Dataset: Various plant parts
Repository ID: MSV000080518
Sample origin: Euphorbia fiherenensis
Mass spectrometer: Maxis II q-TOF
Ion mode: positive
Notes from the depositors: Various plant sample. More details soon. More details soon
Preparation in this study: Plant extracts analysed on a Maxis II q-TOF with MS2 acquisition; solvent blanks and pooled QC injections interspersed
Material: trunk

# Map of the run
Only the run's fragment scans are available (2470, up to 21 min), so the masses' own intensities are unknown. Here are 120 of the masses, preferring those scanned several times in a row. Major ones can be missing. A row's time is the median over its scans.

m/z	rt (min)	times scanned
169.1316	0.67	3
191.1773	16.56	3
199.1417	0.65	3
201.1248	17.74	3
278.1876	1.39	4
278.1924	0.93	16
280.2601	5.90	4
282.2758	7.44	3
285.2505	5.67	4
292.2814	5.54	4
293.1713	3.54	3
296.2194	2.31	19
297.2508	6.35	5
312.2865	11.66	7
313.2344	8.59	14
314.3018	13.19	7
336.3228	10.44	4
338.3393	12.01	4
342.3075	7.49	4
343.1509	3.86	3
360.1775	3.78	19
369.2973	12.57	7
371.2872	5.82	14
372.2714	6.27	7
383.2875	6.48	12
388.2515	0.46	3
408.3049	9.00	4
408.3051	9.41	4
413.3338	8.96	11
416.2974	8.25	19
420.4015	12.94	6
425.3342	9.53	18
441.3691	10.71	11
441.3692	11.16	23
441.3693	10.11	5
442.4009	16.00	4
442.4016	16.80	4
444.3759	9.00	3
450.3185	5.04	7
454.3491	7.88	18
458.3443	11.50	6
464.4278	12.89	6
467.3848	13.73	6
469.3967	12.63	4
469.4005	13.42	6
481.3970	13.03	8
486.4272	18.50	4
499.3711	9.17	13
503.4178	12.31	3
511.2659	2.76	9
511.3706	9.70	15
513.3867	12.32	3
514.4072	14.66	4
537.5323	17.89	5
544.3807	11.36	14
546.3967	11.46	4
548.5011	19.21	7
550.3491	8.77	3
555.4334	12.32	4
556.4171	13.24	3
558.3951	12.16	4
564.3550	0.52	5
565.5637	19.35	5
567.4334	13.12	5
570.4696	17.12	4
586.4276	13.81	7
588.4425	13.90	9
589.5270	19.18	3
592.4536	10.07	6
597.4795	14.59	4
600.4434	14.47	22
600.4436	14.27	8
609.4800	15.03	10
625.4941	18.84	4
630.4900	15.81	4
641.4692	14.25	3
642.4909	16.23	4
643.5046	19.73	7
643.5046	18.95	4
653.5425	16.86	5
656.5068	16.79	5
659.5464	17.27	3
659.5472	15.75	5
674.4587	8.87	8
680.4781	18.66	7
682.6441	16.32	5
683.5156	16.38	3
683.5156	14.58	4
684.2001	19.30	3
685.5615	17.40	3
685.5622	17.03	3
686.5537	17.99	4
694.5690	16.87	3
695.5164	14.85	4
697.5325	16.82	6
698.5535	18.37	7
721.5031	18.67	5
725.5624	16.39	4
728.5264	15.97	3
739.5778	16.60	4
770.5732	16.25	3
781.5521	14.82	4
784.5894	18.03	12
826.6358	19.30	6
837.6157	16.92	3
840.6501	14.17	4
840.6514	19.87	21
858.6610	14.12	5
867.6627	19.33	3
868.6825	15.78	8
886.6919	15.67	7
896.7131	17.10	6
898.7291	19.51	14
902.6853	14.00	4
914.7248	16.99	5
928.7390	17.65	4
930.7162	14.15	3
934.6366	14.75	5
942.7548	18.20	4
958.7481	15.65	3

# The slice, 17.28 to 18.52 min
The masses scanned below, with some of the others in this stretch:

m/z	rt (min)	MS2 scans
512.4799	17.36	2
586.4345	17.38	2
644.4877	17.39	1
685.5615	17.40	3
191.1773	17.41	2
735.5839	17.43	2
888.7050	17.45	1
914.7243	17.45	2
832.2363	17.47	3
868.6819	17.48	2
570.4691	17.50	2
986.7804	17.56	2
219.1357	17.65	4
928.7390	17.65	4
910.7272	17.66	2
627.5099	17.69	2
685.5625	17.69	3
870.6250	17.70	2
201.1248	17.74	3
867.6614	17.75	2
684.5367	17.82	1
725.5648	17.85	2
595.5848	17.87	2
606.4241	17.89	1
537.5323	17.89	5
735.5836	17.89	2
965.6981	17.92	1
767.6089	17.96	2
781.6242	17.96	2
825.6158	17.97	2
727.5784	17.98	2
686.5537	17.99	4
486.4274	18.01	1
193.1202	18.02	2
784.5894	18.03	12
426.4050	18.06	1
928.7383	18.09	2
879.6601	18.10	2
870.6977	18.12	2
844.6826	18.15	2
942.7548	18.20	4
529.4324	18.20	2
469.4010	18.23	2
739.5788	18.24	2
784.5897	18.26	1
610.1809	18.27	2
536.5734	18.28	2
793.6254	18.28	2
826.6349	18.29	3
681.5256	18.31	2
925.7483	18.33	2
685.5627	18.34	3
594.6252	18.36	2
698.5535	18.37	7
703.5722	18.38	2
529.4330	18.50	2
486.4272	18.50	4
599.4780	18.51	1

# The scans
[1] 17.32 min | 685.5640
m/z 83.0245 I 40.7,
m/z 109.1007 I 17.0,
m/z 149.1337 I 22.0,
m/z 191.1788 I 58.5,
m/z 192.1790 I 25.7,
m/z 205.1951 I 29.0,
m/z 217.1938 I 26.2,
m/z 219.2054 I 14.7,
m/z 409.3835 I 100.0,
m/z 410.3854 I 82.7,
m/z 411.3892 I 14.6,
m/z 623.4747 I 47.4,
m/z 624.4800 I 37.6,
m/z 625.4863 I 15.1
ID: Low-mass fragments fit 149.1337 C11H17+, 83.0245 C3H3N2O+.

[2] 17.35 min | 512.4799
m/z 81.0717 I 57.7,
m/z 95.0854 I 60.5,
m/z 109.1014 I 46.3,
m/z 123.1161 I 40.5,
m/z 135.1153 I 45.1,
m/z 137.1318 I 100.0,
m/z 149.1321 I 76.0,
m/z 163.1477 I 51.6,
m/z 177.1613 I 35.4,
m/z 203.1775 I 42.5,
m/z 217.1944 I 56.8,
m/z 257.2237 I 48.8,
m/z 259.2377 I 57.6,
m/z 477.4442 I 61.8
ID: Ion C35H62NO+, likely [M+NH4]+ of C35H58O; structure open. Confidence 0.83.
Assigned peaks: m/z 95.0854 C7H11+; m/z 109.1014 C8H13+; m/z 123.1161 C9H15+; m/z 135.1153 C10H15+; m/z 137.1318 C10H17+; m/z 149.1321 C11H17+; m/z 163.1477 C12H19+; m/z 203.1775 C15H23+; m/z 217.1944 C16H25+; m/z 257.2237 C19H29+; m/z 477.4442 C35H57+ (H2O + NH3 lost)

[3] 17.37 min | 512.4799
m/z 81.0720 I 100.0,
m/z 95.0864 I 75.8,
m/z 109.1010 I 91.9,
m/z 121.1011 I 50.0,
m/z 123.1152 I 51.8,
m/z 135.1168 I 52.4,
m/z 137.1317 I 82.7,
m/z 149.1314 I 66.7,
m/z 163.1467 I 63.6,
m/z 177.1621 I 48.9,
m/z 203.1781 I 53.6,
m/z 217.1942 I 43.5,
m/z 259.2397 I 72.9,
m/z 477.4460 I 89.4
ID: Ion C35H62NO+, likely [M+NH4]+ of C35H58O; structure open. Confidence 0.83.
Assigned peaks: m/z 95.0864 C7H11+; m/z 109.1010 C8H13+; m/z 121.1011 C9H13+; m/z 123.1152 C9H15+; m/z 135.1168 C10H15+; m/z 137.1317 C10H17+; m/z 149.1314 C11H17+; m/z 163.1467 C12H19+; m/z 177.1621 C13H21+; m/z 203.1781 C15H23+; m/z 217.1942 C16H25+; m/z 259.2397 C19H31+; m/z 477.4460 C35H57+ (H2O + NH3 lost)

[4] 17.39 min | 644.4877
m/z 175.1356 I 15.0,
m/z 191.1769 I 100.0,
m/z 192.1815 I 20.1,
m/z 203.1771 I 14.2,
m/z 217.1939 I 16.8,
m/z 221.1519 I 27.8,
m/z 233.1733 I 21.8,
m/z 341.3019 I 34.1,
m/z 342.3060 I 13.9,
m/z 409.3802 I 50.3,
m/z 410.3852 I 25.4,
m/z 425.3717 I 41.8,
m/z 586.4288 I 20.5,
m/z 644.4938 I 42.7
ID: Not annotated.

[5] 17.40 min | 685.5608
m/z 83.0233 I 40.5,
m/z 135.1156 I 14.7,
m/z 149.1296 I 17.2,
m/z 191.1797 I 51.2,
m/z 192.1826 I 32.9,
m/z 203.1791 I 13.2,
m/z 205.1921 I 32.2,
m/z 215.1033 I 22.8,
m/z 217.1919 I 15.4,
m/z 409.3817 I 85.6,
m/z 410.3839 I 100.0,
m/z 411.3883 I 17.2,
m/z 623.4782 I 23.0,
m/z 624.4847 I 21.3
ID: Low-mass fragments fit 83.0233 C3H3N2O+.

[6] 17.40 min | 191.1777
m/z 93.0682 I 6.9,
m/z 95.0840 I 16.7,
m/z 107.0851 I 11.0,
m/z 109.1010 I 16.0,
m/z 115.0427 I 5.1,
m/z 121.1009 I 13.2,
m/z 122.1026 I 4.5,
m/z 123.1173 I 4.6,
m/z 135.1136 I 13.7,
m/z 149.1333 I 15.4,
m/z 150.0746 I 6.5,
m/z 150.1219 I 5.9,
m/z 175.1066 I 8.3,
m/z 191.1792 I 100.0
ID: Ion formula probably C14H23+. Confidence 0.80.
Assigned peaks: m/z 93.0682 C7H9+ (C7H14 lost); m/z 95.0840 C7H11+ (C7H12 lost); m/z 107.0851 C8H11+ (C6H12 lost); m/z 109.1010 C8H13+ (C6H10 lost); m/z 121.1009 C9H13+ (C5H10 lost); m/z 123.1173 C9H15+ (C5H8 lost); m/z 149.1333 C11H17+ (C3H6 lost); m/z 191.1792 C14H23+ precursor

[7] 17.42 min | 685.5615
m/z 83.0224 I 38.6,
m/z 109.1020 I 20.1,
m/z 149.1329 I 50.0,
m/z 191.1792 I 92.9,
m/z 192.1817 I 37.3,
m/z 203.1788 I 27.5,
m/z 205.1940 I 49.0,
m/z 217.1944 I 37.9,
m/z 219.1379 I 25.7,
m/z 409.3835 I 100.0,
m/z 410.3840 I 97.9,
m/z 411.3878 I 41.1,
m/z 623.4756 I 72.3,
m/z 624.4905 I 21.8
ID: Low-mass fragments fit 149.1329 C11H17+, 109.1020 C8H13+, 83.0224 C3H3N2O+.

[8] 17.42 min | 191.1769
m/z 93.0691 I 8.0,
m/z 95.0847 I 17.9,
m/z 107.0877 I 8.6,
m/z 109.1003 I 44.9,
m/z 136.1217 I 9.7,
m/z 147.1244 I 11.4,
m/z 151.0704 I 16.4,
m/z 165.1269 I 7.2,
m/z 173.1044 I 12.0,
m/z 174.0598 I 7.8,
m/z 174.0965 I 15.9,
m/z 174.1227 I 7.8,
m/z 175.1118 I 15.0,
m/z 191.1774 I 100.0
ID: Ion formula probably C14H23+. A better scan would help confirm this.

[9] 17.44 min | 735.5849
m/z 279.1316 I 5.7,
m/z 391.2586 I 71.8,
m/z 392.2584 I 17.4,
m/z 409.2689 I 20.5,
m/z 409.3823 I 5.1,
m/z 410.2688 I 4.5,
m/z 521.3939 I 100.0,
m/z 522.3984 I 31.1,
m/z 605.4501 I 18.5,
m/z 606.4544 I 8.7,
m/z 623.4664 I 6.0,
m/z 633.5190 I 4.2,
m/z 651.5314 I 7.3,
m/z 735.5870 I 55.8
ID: Ion formula probably C43H79N2O7+. Confidence 0.70.
Assigned peaks: m/z 279.1316 C14H19N2O4+; m/z 392.2584 C26H34NO2+; m/z 409.2689 C22H37N2O5+; m/z 521.3939 C30H53N2O5+; m/z 605.4501 C35H61N2O6+ (C8H18O lost); m/z 623.4664 C35H63N2O7+ (C8H16 lost); m/z 633.5190 C38H69N2O5+ (C5H10O2 lost); m/z 735.5870 C43H79N2O7+ precursor

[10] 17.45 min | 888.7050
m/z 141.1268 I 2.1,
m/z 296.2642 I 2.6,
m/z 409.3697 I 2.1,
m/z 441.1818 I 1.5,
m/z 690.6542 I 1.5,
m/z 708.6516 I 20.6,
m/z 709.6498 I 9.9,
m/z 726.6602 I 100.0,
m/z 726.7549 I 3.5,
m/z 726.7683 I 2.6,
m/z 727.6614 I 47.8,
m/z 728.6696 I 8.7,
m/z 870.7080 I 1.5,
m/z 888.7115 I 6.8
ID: Tentatively the lipid HexCer 44:1;O5 (C50H97NO11, [M+H]+). A better scan would help confirm this. Confidence 0.59.
Assigned peaks: m/z 708.6516 C44H86NO5+ (C6H12O6 lost); m/z 709.6498 C48H85O3+; m/z 726.6602 C44H88NO6+ (C6H10O5 lost); m/z 728.6696 C44H90NO6+ (C6H8O5 lost); m/z 888.7115 C50H98NO11+ precursor

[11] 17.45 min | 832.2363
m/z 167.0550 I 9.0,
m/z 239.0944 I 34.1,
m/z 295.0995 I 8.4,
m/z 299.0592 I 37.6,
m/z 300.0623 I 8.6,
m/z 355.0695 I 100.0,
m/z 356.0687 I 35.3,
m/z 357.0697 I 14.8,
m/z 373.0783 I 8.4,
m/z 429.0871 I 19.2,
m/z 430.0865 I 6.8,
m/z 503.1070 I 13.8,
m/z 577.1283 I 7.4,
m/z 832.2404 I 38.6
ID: Reads as siloxane background ion. Confidence 0.95.

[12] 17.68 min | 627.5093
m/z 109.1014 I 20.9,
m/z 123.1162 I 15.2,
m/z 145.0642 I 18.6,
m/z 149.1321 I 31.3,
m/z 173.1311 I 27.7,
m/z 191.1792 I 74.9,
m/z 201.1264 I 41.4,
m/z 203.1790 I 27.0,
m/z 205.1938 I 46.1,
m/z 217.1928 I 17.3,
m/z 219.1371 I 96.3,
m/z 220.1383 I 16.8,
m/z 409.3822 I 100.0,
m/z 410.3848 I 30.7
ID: Ion formula probably C39H67N2O4+. This ion alone may not settle the call. Confidence 0.74.
Assigned peaks: m/z 109.1014 C8H13+; m/z 123.1162 C9H15+; m/z 145.0642 C10H9O+; m/z 149.1321 C11H17+; m/z 173.1311 C13H17+; m/z 191.1792 C14H23+; m/z 201.1264 C14H17O+; m/z 203.1790 C15H23+; m/z 205.1938 C15H25+; m/z 219.1371 C14H19O2+

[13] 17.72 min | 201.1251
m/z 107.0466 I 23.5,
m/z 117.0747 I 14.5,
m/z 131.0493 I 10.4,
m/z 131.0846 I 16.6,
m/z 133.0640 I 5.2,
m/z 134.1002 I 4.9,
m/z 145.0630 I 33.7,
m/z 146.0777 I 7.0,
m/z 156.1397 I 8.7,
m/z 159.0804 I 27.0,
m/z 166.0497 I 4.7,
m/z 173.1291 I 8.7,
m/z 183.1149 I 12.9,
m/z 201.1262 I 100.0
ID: Mass differences fit H2O to 183.1149, CO to 173.1291, C4H8 to 145.0630, C5H8 to 133.0640.

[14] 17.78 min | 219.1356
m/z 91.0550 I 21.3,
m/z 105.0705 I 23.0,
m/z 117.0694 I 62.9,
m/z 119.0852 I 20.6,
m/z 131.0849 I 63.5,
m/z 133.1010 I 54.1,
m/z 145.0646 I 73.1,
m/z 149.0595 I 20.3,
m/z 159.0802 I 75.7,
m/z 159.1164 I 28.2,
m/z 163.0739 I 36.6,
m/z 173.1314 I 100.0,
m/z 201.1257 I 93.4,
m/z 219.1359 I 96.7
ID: Mass differences fit H2O to 201.1257, CH2O2 to 173.1314, C4H8 to 163.0739. Formula candidates: C14H19O2+, score 0.81. Assuming C14H19O2+: assigned product ions: 201.1257 C14H17O+, 173.1314 C13H17+, 163.0739 C10H11O2+, 159.1164 C12H15+, 159.0802 C11H11O+, 149.0595 C9H9O2+, 145.0646 C10H9O+, 133.1010 C10H13+, 131.0849 C10H11+, 119.0852 C9H11+, 117.0694 C9H9+, 105.0705 C8H9+, 91.0550 C7H7+.

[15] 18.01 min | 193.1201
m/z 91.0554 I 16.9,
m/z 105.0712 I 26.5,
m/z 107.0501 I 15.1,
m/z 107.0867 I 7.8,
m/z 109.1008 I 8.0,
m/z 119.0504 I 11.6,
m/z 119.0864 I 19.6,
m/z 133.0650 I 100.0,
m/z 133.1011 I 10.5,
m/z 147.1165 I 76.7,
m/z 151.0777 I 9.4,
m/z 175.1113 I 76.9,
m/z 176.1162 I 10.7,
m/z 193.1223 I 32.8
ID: Ion formula C12H17O2+; adduct and structure open. Confidence 1.00.
Assigned peaks: m/z 91.0554 C7H7+ (C5H10O2 lost); m/z 105.0712 C8H9+ (C4H8O2 lost); m/z 107.0501 C7H7O+ (C5H10O lost); m/z 107.0867 C8H11+ (C4H6O2 lost); m/z 109.1008 C8H13+ (C4H4O2 lost); m/z 119.0504 C8H7O+ (C4H10O lost); m/z 119.0864 C9H11+ (C3H6O2 lost); m/z 133.0650 C9H9O+ (C3H8O lost); m/z 133.1011 C10H13+ (C2H4O2 lost); m/z 147.1165 C11H15+ (CH2O2 lost); m/z 175.1113 C12H15O+ (H2O lost); m/z 193.1223 C12H17O2+ precursor

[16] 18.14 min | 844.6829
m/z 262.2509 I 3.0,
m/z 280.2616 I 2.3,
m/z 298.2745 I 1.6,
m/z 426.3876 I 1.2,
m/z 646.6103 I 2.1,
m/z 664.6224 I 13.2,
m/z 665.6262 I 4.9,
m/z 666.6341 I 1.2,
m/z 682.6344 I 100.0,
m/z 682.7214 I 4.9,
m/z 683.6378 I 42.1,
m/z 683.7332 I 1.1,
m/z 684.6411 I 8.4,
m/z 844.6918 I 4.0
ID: Ion C48H94NO10+, likely [M+H]+ of C48H93NO10; structure open. Confidence 0.95. Class: Sphingolipids.
Assigned peaks: m/z 664.6224 C42H82NO4+ (C6H12O6 lost); m/z 682.6344 C42H84NO5+ (C6H10O5 lost); m/z 844.6918 C48H94NO10+ precursor

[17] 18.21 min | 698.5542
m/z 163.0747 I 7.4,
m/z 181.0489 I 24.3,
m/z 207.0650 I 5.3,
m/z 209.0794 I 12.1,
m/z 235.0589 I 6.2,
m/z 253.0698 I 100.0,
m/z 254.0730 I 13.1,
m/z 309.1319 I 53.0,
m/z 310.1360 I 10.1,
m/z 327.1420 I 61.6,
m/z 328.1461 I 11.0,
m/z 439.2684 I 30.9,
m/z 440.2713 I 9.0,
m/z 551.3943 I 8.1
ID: Ion C40H76NO8+, likely [M+NH4]+ of C40H72O8; structure open. Confidence 0.85.
Assigned peaks: m/z 163.0747 C10H11O2+; m/z 181.0489 C9H9O4+; m/z 207.0650 C11H11O4+; m/z 209.0794 C11H13O4+; m/z 235.0589 C12H11O5+; m/z 253.0698 C12H13O6+; m/z 309.1319 C16H21O6+; m/z 327.1420 C16H23O7+

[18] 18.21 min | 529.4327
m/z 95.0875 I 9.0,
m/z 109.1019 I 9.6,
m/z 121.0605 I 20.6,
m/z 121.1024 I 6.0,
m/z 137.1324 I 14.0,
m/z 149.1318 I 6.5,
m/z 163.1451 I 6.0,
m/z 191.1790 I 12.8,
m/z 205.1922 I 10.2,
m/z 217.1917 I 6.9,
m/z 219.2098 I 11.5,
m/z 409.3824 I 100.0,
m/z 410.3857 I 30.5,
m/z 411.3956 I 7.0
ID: Low-mass fragments fit 121.1024 C9H13+, 109.1019 C8H13+.

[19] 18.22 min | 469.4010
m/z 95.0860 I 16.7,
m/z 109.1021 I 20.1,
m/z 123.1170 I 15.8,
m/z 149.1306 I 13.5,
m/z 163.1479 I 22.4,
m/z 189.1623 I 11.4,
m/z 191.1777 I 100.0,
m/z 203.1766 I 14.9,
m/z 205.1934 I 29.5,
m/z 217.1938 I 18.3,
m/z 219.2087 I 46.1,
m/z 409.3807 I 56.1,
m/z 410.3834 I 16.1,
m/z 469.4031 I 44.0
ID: Ion formula C32H53O2+; adduct and structure open. Confidence 1.00. Class: Prenol lipids.
Assigned peaks: m/z 95.0860 C7H11+; m/z 109.1021 C8H13+; m/z 123.1170 C9H15+; m/z 149.1306 C11H17+; m/z 163.1479 C12H19+; m/z 189.1623 C14H21+; m/z 191.1777 C14H23+; m/z 203.1766 C15H23+; m/z 205.1934 C15H25+; m/z 217.1938 C16H25+; m/z 219.2087 C16H27+; m/z 409.3807 C30H49+ (C2H4O2 lost); m/z 469.4031 C32H53O2+ precursor

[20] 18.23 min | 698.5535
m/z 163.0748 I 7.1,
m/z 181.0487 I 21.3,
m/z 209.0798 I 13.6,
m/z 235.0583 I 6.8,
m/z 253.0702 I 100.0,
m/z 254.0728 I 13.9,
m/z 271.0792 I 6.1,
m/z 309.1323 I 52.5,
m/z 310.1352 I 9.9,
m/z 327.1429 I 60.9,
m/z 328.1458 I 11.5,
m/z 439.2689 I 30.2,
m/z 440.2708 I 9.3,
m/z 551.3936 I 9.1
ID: Ion C40H76NO8+, likely [M+NH4]+ of C40H72O8; structure open. Confidence 0.85.
Assigned peaks: m/z 163.0748 C10H11O2+; m/z 181.0487 C9H9O4+; m/z 209.0798 C11H13O4+; m/z 235.0583 C12H11O5+; m/z 253.0702 C12H13O6+; m/z 271.0792 C12H15O7+; m/z 309.1323 C16H21O6+; m/z 327.1429 C16H23O7+

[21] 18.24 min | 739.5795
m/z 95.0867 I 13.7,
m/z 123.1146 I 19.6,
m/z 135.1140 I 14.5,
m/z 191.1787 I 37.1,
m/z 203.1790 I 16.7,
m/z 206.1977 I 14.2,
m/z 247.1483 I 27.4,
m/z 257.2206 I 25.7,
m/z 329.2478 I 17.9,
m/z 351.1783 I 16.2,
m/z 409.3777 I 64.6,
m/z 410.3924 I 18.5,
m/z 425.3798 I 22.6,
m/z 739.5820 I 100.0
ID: Ion formula probably C42H79N2O8+. This ion alone may not settle the call. Confidence 0.74.
Assigned peaks: m/z 95.0867 C7H11+; m/z 135.1140 C5H15N2O2+; m/z 191.1787 C14H23+; m/z 203.1790 C15H23+; m/z 247.1483 C19H19+; m/z 257.2206 C14H29N2O2+; m/z 329.2478 C22H33O2+; m/z 409.3777 C25H49N2O2+; m/z 739.5820 C42H79N2O8+ precursor

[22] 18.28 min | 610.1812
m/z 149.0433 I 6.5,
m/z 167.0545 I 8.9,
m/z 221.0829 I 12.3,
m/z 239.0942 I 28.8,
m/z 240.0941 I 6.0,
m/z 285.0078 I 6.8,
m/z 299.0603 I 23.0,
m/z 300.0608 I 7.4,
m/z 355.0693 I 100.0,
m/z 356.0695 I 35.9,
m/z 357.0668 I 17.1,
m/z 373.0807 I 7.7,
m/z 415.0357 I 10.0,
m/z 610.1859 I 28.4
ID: Reads as siloxane background ion. Confidence 0.95.

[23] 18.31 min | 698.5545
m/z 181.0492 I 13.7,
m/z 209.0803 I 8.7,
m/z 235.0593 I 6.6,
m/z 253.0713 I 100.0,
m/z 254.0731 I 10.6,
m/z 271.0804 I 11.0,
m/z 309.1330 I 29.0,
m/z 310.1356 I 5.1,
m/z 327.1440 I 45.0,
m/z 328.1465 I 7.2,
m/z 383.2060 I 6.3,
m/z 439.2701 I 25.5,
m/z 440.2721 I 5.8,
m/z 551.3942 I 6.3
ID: Ion C40H76NO8+, likely [M+NH4]+ of C40H72O8; structure open. Confidence 0.85.
Assigned peaks: m/z 181.0492 C9H9O4+; m/z 209.0803 C11H13O4+; m/z 235.0593 C12H11O5+; m/z 253.0713 C12H13O6+; m/z 271.0804 C12H15O7+; m/z 309.1330 C16H21O6+; m/z 327.1440 C16H23O7+; m/z 383.2060 C20H31O7+

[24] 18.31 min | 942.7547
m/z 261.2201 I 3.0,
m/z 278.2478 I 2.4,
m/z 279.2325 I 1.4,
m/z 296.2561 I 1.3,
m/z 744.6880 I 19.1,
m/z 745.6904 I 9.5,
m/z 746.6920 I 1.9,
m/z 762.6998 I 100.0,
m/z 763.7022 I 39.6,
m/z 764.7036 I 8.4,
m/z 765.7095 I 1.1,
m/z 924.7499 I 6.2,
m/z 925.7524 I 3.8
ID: Tentatively the lipid HexCer 48:2;O5 (C54H103NO11, [M+H]+). Confidence 0.72.
Assigned peaks: m/z 744.6880 C48H90NO4+ (C6H14O7 lost); m/z 762.6998 C48H92NO5+ (C6H12O6 lost); m/z 924.7499 C54H102NO10+ (H2O lost)

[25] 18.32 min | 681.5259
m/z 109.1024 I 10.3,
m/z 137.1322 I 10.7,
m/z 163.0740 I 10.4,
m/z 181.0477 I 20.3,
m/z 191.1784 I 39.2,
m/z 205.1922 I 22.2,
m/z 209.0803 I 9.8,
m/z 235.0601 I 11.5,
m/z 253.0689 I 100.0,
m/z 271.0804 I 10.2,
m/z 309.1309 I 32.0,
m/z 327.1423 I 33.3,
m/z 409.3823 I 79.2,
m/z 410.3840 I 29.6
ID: Comes out with scan 17, and the two masses fit one molecule, C40H72O8, as [M+NH4]+ there and [M+H]+ here. That would make the ion C40H73O8+.
Assigned peaks: m/z 109.1024 C8H13+; m/z 137.1322 C10H17+; m/z 163.0740 C10H11O2+; m/z 181.0477 C9H9O4+; m/z 191.1784 C14H23+; m/z 209.0803 C11H13O4+; m/z 235.0601 C12H11O5+; m/z 253.0689 C12H13O6+; m/z 271.0804 C12H15O7+; m/z 309.1309 C16H21O6+; m/z 327.1423 C16H23O7+

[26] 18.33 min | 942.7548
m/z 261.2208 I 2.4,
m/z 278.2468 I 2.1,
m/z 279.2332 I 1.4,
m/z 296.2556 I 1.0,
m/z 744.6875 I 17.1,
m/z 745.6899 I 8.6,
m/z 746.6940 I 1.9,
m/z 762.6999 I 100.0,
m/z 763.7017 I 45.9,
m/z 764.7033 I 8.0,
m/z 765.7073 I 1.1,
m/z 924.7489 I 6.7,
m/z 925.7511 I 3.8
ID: Tentatively the lipid HexCer 48:2;O5 (C54H103NO11, [M+H]+). Confidence 0.72.
Assigned peaks: m/z 744.6875 C48H90NO4+ (C6H14O7 lost); m/z 762.6999 C48H92NO5+ (C6H12O6 lost); m/z 924.7489 C54H102NO10+ (H2O lost)

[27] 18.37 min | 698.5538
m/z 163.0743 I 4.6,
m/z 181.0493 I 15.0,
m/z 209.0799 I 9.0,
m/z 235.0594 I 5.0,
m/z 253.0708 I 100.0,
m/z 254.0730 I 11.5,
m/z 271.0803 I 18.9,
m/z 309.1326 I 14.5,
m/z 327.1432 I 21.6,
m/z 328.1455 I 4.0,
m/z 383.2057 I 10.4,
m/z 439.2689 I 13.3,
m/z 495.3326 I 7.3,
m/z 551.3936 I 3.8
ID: Ion C40H76NO8+, likely [M+NH4]+ of C40H72O8; structure open. Confidence 0.85.
Assigned peaks: m/z 163.0743 C10H11O2+; m/z 181.0493 C9H9O4+; m/z 209.0799 C11H13O4+; m/z 235.0594 C12H11O5+; m/z 253.0708 C12H13O6+; m/z 271.0803 C12H15O7+; m/z 309.1326 C16H21O6+; m/z 327.1432 C16H23O7+; m/z 383.2057 C20H31O7+

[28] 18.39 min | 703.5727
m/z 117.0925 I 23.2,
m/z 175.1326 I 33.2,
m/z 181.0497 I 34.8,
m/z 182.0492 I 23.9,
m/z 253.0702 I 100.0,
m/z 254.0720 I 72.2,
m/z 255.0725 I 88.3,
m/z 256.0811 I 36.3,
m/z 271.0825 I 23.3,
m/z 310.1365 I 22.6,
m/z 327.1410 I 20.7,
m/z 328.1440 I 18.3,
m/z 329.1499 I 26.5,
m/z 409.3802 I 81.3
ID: Low-mass fragments fit 117.0925 C6H13O2+. Formula candidates: C39H80N2O6P+, score 0.12.

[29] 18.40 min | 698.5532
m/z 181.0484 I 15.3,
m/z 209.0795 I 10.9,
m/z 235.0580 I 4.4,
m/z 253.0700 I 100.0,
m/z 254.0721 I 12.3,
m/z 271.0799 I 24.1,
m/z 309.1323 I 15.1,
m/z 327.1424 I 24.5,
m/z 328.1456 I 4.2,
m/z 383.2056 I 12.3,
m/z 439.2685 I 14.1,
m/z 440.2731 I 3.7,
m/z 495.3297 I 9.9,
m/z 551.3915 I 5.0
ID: Ion C40H76NO8+, likely [M+NH4]+ of C40H72O8; structure open. Confidence 0.85.
Assigned peaks: m/z 181.0484 C9H9O4+; m/z 209.0795 C11H13O4+; m/z 235.0580 C12H11O5+; m/z 253.0700 C12H13O6+; m/z 271.0799 C12H15O7+; m/z 309.1323 C16H21O6+; m/z 327.1424 C16H23O7+; m/z 383.2056 C20H31O7+

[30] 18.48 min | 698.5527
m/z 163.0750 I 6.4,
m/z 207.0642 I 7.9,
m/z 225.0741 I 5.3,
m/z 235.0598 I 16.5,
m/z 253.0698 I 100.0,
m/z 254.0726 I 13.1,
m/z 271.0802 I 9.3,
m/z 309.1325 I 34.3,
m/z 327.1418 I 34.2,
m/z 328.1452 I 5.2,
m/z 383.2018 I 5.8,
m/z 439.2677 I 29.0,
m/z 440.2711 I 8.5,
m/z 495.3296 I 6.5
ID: Ion C40H76NO8+, likely [M+NH4]+ of C40H72O8; structure open. Confidence 0.85.
Assigned peaks: m/z 163.0750 C10H11O2+; m/z 207.0642 C11H11O4+; m/z 225.0741 C11H13O5+; m/z 235.0598 C12H11O5+; m/z 253.0698 C12H13O6+; m/z 271.0802 C12H15O7+; m/z 309.1325 C16H21O6+; m/z 327.1418 C16H23O7+

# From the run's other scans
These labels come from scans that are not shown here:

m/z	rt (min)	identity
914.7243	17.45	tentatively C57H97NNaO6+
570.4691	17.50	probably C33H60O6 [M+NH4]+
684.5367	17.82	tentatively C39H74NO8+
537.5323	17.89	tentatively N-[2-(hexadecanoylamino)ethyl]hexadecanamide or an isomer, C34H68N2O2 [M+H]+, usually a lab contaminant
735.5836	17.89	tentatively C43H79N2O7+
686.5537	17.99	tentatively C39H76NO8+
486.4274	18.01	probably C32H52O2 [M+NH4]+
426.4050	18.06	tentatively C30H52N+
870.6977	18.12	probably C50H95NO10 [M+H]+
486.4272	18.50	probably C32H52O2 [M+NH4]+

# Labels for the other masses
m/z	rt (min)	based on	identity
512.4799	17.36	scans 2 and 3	probably C35H58O [M+NH4]+
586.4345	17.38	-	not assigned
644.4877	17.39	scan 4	not assigned
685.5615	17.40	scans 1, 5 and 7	not assigned
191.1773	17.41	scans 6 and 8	tentatively C14H23+
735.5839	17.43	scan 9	tentatively C43H79N2O7+
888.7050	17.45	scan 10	tentatively HexCer 44:1;O5, C50H97NO11 [M+H]+
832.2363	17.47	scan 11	probably a siloxane background ion
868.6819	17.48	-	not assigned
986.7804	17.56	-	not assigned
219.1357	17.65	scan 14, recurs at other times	not assigned (perhaps background, or a peak's tail)
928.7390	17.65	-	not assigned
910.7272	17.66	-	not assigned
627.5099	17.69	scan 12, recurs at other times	tentatively C39H67N2O4+ (perhaps background, or a peak's tail)
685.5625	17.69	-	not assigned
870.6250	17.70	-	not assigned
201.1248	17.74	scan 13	not assigned
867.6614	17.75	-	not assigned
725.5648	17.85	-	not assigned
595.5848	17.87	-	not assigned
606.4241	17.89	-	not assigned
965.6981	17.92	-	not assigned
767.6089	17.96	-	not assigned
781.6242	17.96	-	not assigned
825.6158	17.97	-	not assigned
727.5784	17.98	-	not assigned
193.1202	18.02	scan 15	C12H17O2+
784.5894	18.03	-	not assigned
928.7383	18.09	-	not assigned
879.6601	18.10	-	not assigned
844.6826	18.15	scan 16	probably C48H93NO10 [M+H]+
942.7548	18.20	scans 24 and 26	tentatively HexCer 48:2;O5, C54H103NO11 [M+H]+
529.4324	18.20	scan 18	not assigned
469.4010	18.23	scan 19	C32H53O2+
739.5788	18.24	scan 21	tentatively C42H79N2O8+
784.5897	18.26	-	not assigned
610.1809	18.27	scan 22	probably a siloxane background ion
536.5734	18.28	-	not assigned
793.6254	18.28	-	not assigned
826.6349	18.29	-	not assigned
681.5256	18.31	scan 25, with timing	probably [M+H]+ of the molecule that gives 698.5535 (C40H72O8)
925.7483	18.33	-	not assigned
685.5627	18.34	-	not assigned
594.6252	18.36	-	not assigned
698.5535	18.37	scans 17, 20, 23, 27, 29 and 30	probably C40H72O8 [M+NH4]+
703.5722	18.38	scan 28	not assigned
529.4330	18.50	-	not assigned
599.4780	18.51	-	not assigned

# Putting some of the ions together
- At 18.37 min, 2 masses probably come from one molecule, C40H72O8: 698.5535 [M+NH4]+ and 681.5256 [M+H]+.